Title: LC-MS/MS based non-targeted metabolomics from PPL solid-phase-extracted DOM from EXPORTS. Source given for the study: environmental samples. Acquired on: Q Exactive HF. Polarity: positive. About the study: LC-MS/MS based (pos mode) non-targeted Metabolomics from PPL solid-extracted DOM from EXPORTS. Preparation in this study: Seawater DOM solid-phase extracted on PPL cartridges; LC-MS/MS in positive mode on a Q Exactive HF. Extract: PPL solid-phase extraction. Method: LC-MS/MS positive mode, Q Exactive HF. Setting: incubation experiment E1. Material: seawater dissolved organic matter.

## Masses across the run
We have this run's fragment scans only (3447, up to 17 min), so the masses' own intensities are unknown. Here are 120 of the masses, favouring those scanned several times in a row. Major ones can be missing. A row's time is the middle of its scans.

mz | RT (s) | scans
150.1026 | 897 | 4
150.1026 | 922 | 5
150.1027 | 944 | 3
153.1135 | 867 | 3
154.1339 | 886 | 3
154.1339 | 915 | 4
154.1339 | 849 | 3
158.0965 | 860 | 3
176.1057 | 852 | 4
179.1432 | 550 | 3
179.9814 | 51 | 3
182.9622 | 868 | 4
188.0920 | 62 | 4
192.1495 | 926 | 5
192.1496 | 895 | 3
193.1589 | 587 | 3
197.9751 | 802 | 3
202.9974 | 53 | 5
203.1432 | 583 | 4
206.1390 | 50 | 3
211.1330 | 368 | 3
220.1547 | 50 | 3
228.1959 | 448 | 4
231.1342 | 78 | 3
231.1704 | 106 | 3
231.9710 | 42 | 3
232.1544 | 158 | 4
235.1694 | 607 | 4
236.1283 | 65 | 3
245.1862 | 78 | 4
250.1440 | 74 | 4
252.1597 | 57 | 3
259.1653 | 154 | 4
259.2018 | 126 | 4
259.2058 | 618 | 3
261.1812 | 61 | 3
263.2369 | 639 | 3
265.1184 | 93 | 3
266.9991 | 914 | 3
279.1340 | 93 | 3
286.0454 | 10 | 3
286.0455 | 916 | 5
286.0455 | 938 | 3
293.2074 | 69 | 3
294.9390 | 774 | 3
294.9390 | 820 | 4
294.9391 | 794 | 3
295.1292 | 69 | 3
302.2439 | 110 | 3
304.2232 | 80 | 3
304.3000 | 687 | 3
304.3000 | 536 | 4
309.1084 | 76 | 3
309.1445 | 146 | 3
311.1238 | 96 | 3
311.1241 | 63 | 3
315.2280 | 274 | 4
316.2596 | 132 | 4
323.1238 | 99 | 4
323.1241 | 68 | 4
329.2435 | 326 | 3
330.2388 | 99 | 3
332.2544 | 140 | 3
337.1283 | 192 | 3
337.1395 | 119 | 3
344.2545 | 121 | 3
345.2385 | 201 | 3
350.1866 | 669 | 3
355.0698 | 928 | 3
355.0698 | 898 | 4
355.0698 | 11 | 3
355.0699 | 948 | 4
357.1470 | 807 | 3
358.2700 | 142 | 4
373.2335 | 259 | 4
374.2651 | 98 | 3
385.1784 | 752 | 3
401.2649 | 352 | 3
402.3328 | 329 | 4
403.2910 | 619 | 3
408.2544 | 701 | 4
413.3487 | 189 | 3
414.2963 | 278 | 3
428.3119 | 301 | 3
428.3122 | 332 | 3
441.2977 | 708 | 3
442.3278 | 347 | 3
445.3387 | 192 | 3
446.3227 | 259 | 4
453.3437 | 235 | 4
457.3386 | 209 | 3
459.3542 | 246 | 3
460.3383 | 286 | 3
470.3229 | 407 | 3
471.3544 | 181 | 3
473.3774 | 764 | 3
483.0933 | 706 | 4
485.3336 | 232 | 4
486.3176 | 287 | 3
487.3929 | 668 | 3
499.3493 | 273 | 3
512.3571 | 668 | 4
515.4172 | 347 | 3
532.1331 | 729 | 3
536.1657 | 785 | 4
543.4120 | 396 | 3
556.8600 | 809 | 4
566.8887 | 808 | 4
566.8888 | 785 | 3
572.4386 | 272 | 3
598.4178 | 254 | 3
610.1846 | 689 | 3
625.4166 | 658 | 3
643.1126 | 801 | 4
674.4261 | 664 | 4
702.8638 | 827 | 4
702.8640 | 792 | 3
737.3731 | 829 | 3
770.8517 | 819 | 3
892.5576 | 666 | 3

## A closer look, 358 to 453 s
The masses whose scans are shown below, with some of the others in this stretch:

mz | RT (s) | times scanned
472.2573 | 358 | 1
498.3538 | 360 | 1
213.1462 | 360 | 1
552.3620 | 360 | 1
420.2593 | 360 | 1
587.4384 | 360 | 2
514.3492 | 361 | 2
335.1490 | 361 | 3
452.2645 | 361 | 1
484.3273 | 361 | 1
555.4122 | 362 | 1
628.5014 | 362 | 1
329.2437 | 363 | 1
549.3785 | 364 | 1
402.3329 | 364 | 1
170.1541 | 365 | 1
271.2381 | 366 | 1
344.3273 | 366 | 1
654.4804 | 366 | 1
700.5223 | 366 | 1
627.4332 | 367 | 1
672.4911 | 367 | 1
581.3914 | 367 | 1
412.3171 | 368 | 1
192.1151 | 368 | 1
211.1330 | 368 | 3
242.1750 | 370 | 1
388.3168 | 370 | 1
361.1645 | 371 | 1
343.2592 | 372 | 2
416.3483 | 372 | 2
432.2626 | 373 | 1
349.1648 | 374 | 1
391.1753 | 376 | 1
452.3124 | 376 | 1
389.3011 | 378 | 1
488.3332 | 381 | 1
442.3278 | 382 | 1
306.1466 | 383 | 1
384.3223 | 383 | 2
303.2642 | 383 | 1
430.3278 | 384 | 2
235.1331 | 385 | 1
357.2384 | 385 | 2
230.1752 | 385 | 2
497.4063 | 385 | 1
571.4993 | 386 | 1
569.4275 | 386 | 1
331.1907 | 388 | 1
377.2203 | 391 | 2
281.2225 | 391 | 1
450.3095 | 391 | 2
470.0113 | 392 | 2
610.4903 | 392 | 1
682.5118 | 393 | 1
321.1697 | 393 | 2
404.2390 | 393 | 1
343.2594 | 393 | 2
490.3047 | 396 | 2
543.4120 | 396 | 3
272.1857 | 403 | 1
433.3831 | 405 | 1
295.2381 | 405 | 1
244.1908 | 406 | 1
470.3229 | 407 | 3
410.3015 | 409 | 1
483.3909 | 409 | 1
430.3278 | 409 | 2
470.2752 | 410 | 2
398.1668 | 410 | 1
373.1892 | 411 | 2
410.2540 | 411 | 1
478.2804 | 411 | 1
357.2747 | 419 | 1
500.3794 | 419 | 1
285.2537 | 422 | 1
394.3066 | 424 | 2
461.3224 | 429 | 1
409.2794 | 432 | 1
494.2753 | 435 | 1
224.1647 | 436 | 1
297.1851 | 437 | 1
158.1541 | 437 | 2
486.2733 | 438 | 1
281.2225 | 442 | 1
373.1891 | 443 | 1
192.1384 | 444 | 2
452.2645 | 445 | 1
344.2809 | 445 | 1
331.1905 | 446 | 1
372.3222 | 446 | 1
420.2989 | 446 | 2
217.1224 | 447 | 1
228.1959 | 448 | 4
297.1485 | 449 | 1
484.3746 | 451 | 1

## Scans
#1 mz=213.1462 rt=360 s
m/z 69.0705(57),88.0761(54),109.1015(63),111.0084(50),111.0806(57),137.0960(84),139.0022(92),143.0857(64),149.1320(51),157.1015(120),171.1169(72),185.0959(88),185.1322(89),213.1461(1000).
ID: Ion formula C10H22NaO3+; adduct and structure open. This ion alone may not settle the call.

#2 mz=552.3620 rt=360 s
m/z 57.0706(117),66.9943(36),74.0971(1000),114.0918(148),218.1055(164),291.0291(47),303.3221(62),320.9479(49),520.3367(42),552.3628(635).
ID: Low-mass fragments fit 114.0918 C6H12NO+, 74.0971 C4H12N+, 57.0706 C4H9+.

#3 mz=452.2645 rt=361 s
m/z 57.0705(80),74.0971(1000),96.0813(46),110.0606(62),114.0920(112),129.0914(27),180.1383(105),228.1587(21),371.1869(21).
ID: Formula candidates: C24H38NO7+, score 0.86. If C24H38NO7+: fragments: 180.1383 C11H18NO+, 57.0705 C4H9+.

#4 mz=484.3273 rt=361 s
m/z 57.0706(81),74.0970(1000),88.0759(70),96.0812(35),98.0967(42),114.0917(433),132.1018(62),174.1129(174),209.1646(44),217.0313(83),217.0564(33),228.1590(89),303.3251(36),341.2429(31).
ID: Likely formula C26H45NO7 ([M+H]+, ion C26H46NO7+). This scan alone may not settle the call.
Fragment ions:
- 174.1129: C8H16NO3+
- 132.1018: C6H14NO2+
- 114.0917: C6H12NO+
- 98.0967: C6H12N+
- 88.0759: C4H10NO+
- 74.0970: C4H12N+
- 57.0706: C4H9+

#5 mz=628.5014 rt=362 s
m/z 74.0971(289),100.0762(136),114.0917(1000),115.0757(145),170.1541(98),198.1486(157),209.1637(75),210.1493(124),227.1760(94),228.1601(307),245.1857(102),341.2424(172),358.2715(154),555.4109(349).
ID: Low-mass fragments fit 170.1541 C10H20NO+, 115.0757 C6H11O2+, 114.0917 C6H12NO+, 100.0762 C5H10NO+, 74.0971 C4H12N+.

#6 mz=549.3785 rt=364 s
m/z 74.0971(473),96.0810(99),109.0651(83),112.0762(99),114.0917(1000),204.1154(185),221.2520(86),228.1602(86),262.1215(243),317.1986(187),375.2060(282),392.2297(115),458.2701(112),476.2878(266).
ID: Low-mass fragments fit 114.0917 C6H12NO+, 112.0762 C6H10NO+, 109.0651 C7H9O+, 96.0810 C6H10N+, 74.0971 C4H12N+.

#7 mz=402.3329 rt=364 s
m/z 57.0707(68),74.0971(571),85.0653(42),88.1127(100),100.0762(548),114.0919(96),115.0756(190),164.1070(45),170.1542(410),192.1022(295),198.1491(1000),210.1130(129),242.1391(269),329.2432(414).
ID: Low-mass fragments fit 170.1542 C10H20NO+, 115.0756 C6H11O2+, 114.0919 C6H12NO+, 100.0762 C5H10NO+, 88.1127 C5H14N+, 74.0971 C4H12N+.

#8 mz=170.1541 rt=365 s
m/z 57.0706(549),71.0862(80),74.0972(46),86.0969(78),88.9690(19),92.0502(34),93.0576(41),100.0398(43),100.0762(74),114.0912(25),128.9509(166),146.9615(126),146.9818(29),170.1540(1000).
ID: Likely formula C10H19NO ([M+H]+, ion C10H20NO+).
Fragment ions:
- 170.1540: C10H20NO+ (precursor)
- 114.0912: C6H12NO+ loss of C4H8
- 100.0762: C5H10NO+ loss of C5H10
- 86.0969: C5H12N+ loss of C5H8O
- 74.0972: C4H12N+ loss of C6H8O
- 71.0862: C5H11+ loss of C5H9NO
- 57.0706: C4H9+

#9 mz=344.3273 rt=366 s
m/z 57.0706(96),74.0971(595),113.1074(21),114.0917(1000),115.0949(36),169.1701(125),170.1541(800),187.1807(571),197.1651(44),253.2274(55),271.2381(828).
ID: Formula candidates: C19H42N3O2+, score 0.56. The first would be C19H41N3O2 as [M+H]+. If C19H42N3O2+: peaks explained: 271.2381 C15H31N2O2+, 187.1807 C10H23N2O+, 170.1541 C10H20NO+, 169.1701 C10H21N2+, 114.0917 C6H12NO+, 74.0971 C4H12N+, 57.0706 C4H9+.

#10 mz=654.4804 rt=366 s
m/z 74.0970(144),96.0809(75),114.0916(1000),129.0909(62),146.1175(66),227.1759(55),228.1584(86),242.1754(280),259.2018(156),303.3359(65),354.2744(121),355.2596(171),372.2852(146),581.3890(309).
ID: Low-mass fragments fit 146.1175 C7H16NO2+, 129.0909 C7H13O2+, 114.0916 C6H12NO+, 96.0809 C6H10N+, 74.0970 C4H12N+.

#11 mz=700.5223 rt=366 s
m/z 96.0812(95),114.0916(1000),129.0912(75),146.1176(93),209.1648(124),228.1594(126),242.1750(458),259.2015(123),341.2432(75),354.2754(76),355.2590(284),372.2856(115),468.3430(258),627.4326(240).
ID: Best ion formula, uncertain: C36H70N5O8+.
Fragment ions:
- 627.4326: C32H59N4O8+ loss of C4H11N
- 372.2856: C19H38N3O4+
- 354.2754: C19H36N3O3+
- 259.2015: C13H27N2O3+
- 242.1750: C13H24NO3+
- 228.1594: C12H22NO3+
- 209.1648: C12H21N2O+
- 146.1176: C7H16NO2+
- 129.0912: C7H13O2+
- 114.0916: C6H12NO+
- 96.0812: C6H10N+

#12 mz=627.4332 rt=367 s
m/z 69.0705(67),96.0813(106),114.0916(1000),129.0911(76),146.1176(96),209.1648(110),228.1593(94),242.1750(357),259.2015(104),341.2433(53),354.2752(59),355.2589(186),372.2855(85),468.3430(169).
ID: [M+H]+ of C32H58N4O8; best candidate, uncertain: COC(=O)CCCCCNC(=O)CCCCCNC(=O)CCCCCNC(=O)CCCCCNC(=O)CCCCC(=O)OC. Class: Fatty Acyls.
Structure candidates for C32H58N4O8 [M+H]+, most likely first:
- 0.56 COC(=O)CCCCCNC(=O)CCCCCNC(=O)CCCCCNC(=O)CCCCCNC(=O)CCCCC(=O)OC
- 0.44 something else
Fragment ions:
- 468.3430: C25H46N3O5+
- 354.2752: C19H36N3O3+
- 259.2015: C13H27N2O3+
- 242.1750: C13H24NO3+
- 228.1593: C12H22NO3+
- 209.1648: C12H21N2O+
- 146.1176: C7H16NO2+
- 129.0911: C7H13O2+
- 114.0916: C6H12NO+
- 96.0813: C6H10N+
- 69.0705: C5H9+

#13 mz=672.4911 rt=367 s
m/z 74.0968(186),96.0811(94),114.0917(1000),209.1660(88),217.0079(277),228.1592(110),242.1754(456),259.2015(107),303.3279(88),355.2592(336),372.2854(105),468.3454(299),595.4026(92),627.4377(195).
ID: Low-mass fragments fit 114.0917 C6H12NO+, 96.0811 C6H10N+, 74.0968 C4H12N+.

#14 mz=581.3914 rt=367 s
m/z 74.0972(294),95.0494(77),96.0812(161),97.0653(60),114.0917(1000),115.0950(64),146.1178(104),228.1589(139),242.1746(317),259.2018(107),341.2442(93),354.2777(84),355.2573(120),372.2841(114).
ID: Likely formula C30H52N4O7 ([M+H]+, ion C30H53N4O7+).
Structure candidates for C30H52N4O7 [M+H]+, most likely first:
- 0.14 COC(=O)CCCCCNC(=O)CCCCCNC(=O)CCCCCNC(=O)CCCCCN1C(=O)CC(C)C1=O (in silico)
- 0.86 something else
Fragment ions:
- 355.2573: C14H35N4O6+
- 341.2442: C18H33N2O4+
- 259.2018: C13H27N2O3+
- 146.1178: C7H16NO2+
- 114.0917: C6H12NO+
- 97.0653: C6H9O+
- 96.0812: C6H10N+
- 95.0494: C6H7O+
- 74.0972: C4H12N+

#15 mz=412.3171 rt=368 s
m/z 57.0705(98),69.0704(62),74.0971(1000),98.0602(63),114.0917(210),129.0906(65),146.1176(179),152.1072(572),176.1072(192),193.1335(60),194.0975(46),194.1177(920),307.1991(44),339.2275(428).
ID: Low-mass fragments fit 152.1072 C9H14NO+, 146.1176 C7H16NO2+, 114.0917 C6H12NO+, 98.0602 C5H8NO+, 74.0971 C4H12N+, 69.0704 C5H9+, 57.0705 C4H9+. Formula candidates: C22H42N3O4+, score 0.44.

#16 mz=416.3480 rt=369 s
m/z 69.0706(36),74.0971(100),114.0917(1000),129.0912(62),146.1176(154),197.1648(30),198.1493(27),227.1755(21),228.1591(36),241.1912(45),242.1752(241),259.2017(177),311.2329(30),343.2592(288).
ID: Formula candidates: C22H46N3O4+, score 0.76. The first would be C22H45N3O4 as [M+H]+. If C22H46N3O4+: assigned product ions: 343.2592 C18H35N2O4+, 259.2017 C13H27N2O3+, 242.1752 C13H24NO3+, 241.1912 C13H25N2O2+, 146.1176 C7H16NO2+, 129.0912 C7H13O2+, 114.0917 C6H12NO+, 74.0971 C4H12N+.

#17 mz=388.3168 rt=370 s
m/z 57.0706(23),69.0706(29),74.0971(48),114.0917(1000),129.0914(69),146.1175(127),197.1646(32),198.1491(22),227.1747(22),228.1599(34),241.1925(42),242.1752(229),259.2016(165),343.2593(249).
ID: Losses from the precursor: C2H7N to 343.2593. Low-mass fragments fit 146.1175 C7H16NO2+, 129.0914 C7H13O2+, 114.0917 C6H12NO+. Formula candidates: C20H42N3O4+, score 0.12.

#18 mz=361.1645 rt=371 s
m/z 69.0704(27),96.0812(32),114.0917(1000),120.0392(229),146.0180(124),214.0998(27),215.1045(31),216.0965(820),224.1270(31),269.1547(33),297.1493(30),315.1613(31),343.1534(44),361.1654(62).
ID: Ion formula C20H25O6+; adduct and structure open. This scan alone may not settle the call. Much of the strong signal is not assigned to this ion.

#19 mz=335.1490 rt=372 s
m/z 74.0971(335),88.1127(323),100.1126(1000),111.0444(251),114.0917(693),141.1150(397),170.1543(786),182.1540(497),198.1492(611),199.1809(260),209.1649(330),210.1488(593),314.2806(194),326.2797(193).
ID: Ion formula C18H23O6+; adduct and structure open. This scan alone may not settle the call. Much of the strong signal is not assigned to this ion.

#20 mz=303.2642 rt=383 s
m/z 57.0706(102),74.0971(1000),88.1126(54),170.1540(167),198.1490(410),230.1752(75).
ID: Ion formula C16H35N2O3+; adduct and structure open. This ion alone may not settle the call.
Fragment ions:
- 230.1752: C12H24NO3+ loss of C4H11N
- 170.1540: C10H20NO+
- 88.1126: C5H14N+
- 74.0971: C4H12N+
- 57.0706: C4H9+

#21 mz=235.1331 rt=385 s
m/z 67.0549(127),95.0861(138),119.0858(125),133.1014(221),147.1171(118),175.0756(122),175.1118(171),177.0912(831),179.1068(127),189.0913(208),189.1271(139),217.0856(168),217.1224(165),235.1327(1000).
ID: Ion formula C14H19O3+; adduct and structure open.
Fragment ions:
- 235.1327: C14H19O3+ (precursor)
- 217.1224: C14H17O2+ loss of H2O
- 189.1271: C13H17O+ loss of CH2O2
- 189.0913: C12H13O2+ loss of C2H6O
- 179.1068: C11H15O2+ loss of C3H4O
- 177.0912: C11H13O2+ loss of C3H6O
- 175.1118: C12H15O+ loss of C2H4O2
- 175.0756: C11H11O2+ loss of C3H8O
- 147.1171: C11H15+ loss of C3H4O3
- 133.1014: C10H13+
- 119.0858: C9H11+
- 95.0861: C7H11+
- 67.0549: C5H7+

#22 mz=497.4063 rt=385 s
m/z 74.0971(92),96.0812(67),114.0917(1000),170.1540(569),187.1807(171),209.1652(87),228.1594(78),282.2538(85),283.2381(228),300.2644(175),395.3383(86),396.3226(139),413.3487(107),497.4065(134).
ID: Likely formula C27H52N4O4 ([M+H]+, ion C27H53N4O4+). Class: Fatty Acyls.
Fragment ions:
- 497.4065: C27H53N4O4+ (precursor)
- 413.3487: C22H45N4O3+ loss of C5H8O
- 396.3226: C22H42N3O3+
- 395.3383: C22H43N4O2+
- 300.2644: C16H34N3O2+
- 283.2381: C16H31N2O2+
- 228.1594: C12H22NO3+
- 209.1652: C12H21N2O+
- 187.1807: C10H23N2O+
- 170.1540: C10H20NO+
- 114.0917: C6H12NO+
- 96.0812: C6H10N+
- 74.0971: C4H12N+

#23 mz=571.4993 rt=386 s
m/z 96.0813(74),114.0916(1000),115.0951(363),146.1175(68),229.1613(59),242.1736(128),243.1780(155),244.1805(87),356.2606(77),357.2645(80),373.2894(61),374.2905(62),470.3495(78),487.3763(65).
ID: Low-mass fragments fit 114.0916 C6H12NO+, 96.0813 C6H10N+.

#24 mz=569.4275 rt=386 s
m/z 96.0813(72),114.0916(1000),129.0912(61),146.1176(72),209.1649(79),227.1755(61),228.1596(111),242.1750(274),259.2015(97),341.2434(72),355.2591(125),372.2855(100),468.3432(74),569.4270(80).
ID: Likely formula C30H56N4O6 ([M+H]+, ion C30H57N4O6+). Class: Fatty Acyls.
Structure candidates for C30H56N4O6 [M+H]+, most likely first:
- 0.14 CCCCC(=O)NCCCCCC(=O)NCCCCCC(=O)NCCCCCC(=O)NCCCCCC(=O)OC (in silico)
- 0.86 something else
Fragment ions:
- 569.4270: C30H57N4O6+ (precursor)
- 468.3432: C25H46N3O5+
- 355.2591: C19H35N2O4+
- 341.2434: C18H33N2O4+
- 259.2015: C13H27N2O3+
- 242.1750: C13H24NO3+
- 228.1596: C12H22NO3+
- 227.1755: C12H23N2O2+
- 209.1649: C12H21N2O+
- 146.1176: C7H16NO2+
- 129.0912: C7H13O2+
- 114.0916: C6H12NO+
- 96.0813: C6H10N+

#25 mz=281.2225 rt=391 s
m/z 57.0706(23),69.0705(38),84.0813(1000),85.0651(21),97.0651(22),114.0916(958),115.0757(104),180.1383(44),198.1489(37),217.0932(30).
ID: Best ion formula, uncertain: C16H29N2O2+.
Fragment ions:
- 180.1383: C11H18NO+
- 115.0757: C6H11O2+
- 114.0916: C6H12NO+
- 84.0813: C5H10N+

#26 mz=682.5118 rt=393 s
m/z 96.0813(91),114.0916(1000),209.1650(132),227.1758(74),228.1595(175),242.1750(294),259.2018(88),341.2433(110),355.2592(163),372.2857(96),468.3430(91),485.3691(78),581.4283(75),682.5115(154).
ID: Likely formula C36H67N5O7 ([M+H]+, ion C36H68N5O7+).
Fragment ions:
- 682.5115: C36H68N5O7+ (precursor)
- 581.4283: C31H57N4O6+
- 372.2857: C19H38N3O4+
- 341.2433: C16H31N5O3+•
- 259.2018: C13H27N2O3+
- 242.1750: C13H24NO3+
- 228.1595: C12H22NO3+
- 227.1758: C12H23N2O2+
- 209.1650: C12H21N2O+
- 114.0916: C6H12NO+
- 96.0813: C6H10N+

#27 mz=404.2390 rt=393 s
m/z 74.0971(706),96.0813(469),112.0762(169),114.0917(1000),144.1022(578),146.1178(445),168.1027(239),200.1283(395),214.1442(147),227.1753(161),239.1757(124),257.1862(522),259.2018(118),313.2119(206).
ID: Likely formula C18H33N3O7 ([M+H]+, ion C18H34N3O7+).
Fragment ions:
- 259.2018: C13H27N2O3+
- 257.1862: C13H25N2O3+
- 239.1757: C13H23N2O2+
- 227.1753: C12H23N2O2+
- 214.1442: C11H20NO3+
- 200.1283: C10H18NO3+
- 168.1027: C9H14NO2+
- 146.1178: C7H16NO2+
- 144.1022: C7H14NO2+
- 114.0917: C6H12NO+
- 112.0762: C6H10NO+
- 96.0813: C6H10N+
- 74.0971: C4H12N+

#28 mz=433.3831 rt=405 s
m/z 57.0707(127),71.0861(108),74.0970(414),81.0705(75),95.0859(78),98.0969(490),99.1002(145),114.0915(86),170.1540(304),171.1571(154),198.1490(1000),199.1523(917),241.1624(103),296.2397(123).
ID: Low-mass fragments fit 114.0915 C6H12NO+, 98.0969 C6H12N+, 95.0859 C7H11+, 81.0705 C6H9+, 74.0970 C4H12N+, 71.0861 C5H11+.

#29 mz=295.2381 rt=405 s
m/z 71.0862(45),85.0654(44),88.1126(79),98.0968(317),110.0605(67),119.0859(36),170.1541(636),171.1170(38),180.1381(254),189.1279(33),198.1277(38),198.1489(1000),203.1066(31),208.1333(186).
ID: Ion formula C17H31N2O2+; adduct and structure open.
Fragment ions:
- 208.1333: C12H18NO2+ loss of C5H13N
- 198.1489: C11H20NO2+ loss of C6H11N
- 180.1381: C11H18NO+
- 170.1541: C10H20NO+
- 110.0605: C6H8NO+
- 98.0968: C6H12N+
- 88.1126: C5H14N+
- 85.0654: C5H9O+
- 71.0862: C5H11+

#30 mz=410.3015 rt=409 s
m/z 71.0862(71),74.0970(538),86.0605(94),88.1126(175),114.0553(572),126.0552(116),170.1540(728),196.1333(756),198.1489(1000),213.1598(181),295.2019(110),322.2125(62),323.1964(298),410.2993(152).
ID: Best ion formula, uncertain: C22H40N3O4+.
Fragment ions:
- 410.2993: C22H40N3O4+ (precursor)
- 322.2125: C17H28N3O3+ loss of C5H12O
- 295.2019: C16H27N2O3+
- 213.1598: C11H21N2O2+
- 198.1489: C11H20NO2+
- 196.1333: C11H18NO2+
- 170.1540: C10H20NO+
- 126.0552: C6H8NO2+
- 114.0553: C5H8NO2+
- 88.1126: C5H14N+
- 86.0605: C4H8NO+
- 74.0970: C4H12N+
- 71.0862: C5H11+

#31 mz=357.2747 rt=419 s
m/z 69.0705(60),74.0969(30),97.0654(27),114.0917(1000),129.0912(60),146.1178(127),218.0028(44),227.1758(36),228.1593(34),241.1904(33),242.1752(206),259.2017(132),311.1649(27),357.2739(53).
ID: Likely formula C19H36N2O4 ([M+H]+, ion C19H37N2O4+). Class: Fatty Acyls.
Fragment ions:
- 357.2739: C19H37N2O4+ (precursor)
- 259.2017: C13H27N2O3+ loss of C6H10O
- 242.1752: C13H24NO3+
- 146.1178: C7H16NO2+
- 129.0912: C7H13O2+
- 114.0917: C6H12NO+
- 69.0705: C5H9+

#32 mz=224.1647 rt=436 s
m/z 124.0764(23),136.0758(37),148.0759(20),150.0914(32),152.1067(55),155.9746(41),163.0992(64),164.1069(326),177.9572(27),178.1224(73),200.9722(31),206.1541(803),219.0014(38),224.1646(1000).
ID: Likely formula C13H21NO2 ([M+H]+, ion C13H22NO2+).
Fragment ions:
- 224.1646: C13H22NO2+ (precursor)
- 206.1541: C13H20NO+ loss of H2O
- 178.1224: C11H16NO+ loss of C2H6O
- 164.1069: C10H14NO+ loss of C3H8O
- 152.1067: C9H14NO+ loss of C4H8O
- 136.0758: C8H10NO+ loss of C5H12O

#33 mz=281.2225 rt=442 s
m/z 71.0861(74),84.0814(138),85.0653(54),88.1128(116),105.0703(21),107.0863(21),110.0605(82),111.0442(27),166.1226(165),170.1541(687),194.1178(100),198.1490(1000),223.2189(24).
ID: Ion formula C16H29N2O2+; adduct and structure open.
Fragment ions:
- 198.1490: C11H20NO2+ loss of C5H9N
- 194.1178: C11H16NO2+ loss of C5H13N
- 170.1541: C10H20NO+
- 166.1226: C10H16NO+
- 110.0605: C6H8NO+
- 88.1128: C5H14N+
- 85.0653: C5H9O+
- 84.0814: C5H10N+
- 71.0861: C5H11+

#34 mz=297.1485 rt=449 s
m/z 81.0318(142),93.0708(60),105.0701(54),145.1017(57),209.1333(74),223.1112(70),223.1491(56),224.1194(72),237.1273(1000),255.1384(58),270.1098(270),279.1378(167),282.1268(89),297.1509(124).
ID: Best ion formula, uncertain: C19H21O3+.
Fragment ions:
- 297.1509: C19H21O3+ (precursor)
- 279.1378: C19H19O2+ loss of H2O
- 255.1384: C17H19O2+ loss of C2H2O
- 237.1273: C17H17O+ loss of C2H4O2
- 223.1491: C17H19+ loss of C2H2O3
- 209.1333: C16H17+ loss of C3H4O3
- 145.1017: C11H13+
- 105.0701: C8H9+
- 93.0708: C7H9+

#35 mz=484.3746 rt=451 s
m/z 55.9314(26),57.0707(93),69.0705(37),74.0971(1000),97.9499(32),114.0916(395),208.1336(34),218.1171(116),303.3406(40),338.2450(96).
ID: Formula candidates: C26H50N3O5+, score 0.65. The first would be C26H49N3O5 as [M+H]+. If C26H50N3O5+: peaks explained: 338.2450 C18H32N3O3+, 114.0916 C6H12NO+, 74.0971 C4H12N+, 57.0707 C4H9+.

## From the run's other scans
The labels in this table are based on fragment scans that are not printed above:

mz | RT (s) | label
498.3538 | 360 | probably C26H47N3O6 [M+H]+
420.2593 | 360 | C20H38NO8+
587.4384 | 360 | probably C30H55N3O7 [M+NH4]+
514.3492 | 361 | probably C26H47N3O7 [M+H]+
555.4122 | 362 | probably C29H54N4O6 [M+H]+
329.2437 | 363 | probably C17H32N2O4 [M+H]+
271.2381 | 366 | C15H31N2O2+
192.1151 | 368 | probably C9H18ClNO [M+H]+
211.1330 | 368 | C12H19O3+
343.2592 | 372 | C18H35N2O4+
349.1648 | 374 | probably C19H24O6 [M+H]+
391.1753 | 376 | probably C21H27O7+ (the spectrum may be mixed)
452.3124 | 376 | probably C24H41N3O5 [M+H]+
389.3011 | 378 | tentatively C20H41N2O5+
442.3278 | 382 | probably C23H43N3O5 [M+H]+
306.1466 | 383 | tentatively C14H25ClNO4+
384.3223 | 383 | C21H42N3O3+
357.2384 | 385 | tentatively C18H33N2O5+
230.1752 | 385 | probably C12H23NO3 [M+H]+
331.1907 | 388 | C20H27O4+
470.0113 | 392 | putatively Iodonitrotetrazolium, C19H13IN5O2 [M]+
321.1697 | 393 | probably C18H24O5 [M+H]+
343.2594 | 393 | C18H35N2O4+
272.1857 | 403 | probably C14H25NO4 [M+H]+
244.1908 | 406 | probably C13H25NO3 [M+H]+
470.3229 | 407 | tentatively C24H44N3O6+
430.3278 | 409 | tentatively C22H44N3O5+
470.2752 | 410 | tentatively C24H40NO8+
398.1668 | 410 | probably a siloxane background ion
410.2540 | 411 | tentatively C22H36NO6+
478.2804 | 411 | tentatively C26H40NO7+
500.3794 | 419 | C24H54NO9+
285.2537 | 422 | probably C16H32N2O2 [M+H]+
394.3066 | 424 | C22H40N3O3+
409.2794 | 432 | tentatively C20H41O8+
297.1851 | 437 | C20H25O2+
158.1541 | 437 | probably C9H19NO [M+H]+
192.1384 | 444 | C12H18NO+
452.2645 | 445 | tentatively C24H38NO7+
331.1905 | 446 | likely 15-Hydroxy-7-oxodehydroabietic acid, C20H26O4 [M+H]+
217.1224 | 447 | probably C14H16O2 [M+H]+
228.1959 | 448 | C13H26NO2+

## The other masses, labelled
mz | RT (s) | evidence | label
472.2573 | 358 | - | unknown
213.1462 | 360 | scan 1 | probably C10H22NaO3+
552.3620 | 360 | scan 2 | unknown
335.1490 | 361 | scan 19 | probably C18H23O6+ (the spectrum may be mixed)
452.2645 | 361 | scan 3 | unknown
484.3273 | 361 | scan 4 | probably C26H45NO7 [M+H]+
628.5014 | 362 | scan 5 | unknown
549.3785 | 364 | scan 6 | unknown
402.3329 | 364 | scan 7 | unknown
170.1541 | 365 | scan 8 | probably C10H19NO [M+H]+
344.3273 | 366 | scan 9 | unknown
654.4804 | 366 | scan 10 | unknown
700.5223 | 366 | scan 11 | tentatively C36H70N5O8+
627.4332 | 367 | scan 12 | tentatively COC(=O)CCCCCNC(=O)CCCCCNC(=O)CCCCCNC(=O)CCCCCNC(=O)CCCCC(=O)OC, C32H58N4O8 [M+H]+, usually a lab contaminant
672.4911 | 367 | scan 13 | unknown
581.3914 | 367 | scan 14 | probably C30H52N4O7 [M+H]+
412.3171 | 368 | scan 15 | unknown
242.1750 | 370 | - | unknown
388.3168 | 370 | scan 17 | unknown
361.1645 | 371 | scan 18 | probably C20H25O6+ (the spectrum may be mixed)
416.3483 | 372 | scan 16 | unknown
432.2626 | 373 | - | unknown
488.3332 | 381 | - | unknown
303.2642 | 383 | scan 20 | probably C16H35N2O3+
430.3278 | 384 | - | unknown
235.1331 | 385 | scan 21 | C14H19O3+
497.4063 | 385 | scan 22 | probably C27H52N4O4 [M+H]+
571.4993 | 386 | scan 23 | unknown
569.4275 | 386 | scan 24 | probably C30H56N4O6 [M+H]+
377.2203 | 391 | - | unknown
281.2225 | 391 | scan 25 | tentatively C16H29N2O2+
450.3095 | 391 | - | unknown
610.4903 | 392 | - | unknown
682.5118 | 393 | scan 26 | probably C36H67N5O7 [M+H]+
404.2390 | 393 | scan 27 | probably C18H33N3O7 [M+H]+
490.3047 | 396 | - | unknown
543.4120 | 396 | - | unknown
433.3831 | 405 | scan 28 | unknown
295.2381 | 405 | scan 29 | C17H31N2O2+
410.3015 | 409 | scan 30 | tentatively C22H40N3O4+
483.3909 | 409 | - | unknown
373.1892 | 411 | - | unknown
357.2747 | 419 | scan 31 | probably C19H36N2O4 [M+H]+
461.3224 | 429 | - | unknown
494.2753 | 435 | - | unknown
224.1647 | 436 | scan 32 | probably C13H21NO2 [M+H]+
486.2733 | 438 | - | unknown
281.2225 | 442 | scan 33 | C16H29N2O2+
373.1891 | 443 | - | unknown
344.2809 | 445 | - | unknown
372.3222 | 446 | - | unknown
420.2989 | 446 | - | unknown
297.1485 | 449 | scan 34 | tentatively C19H21O3+
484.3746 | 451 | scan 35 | unknown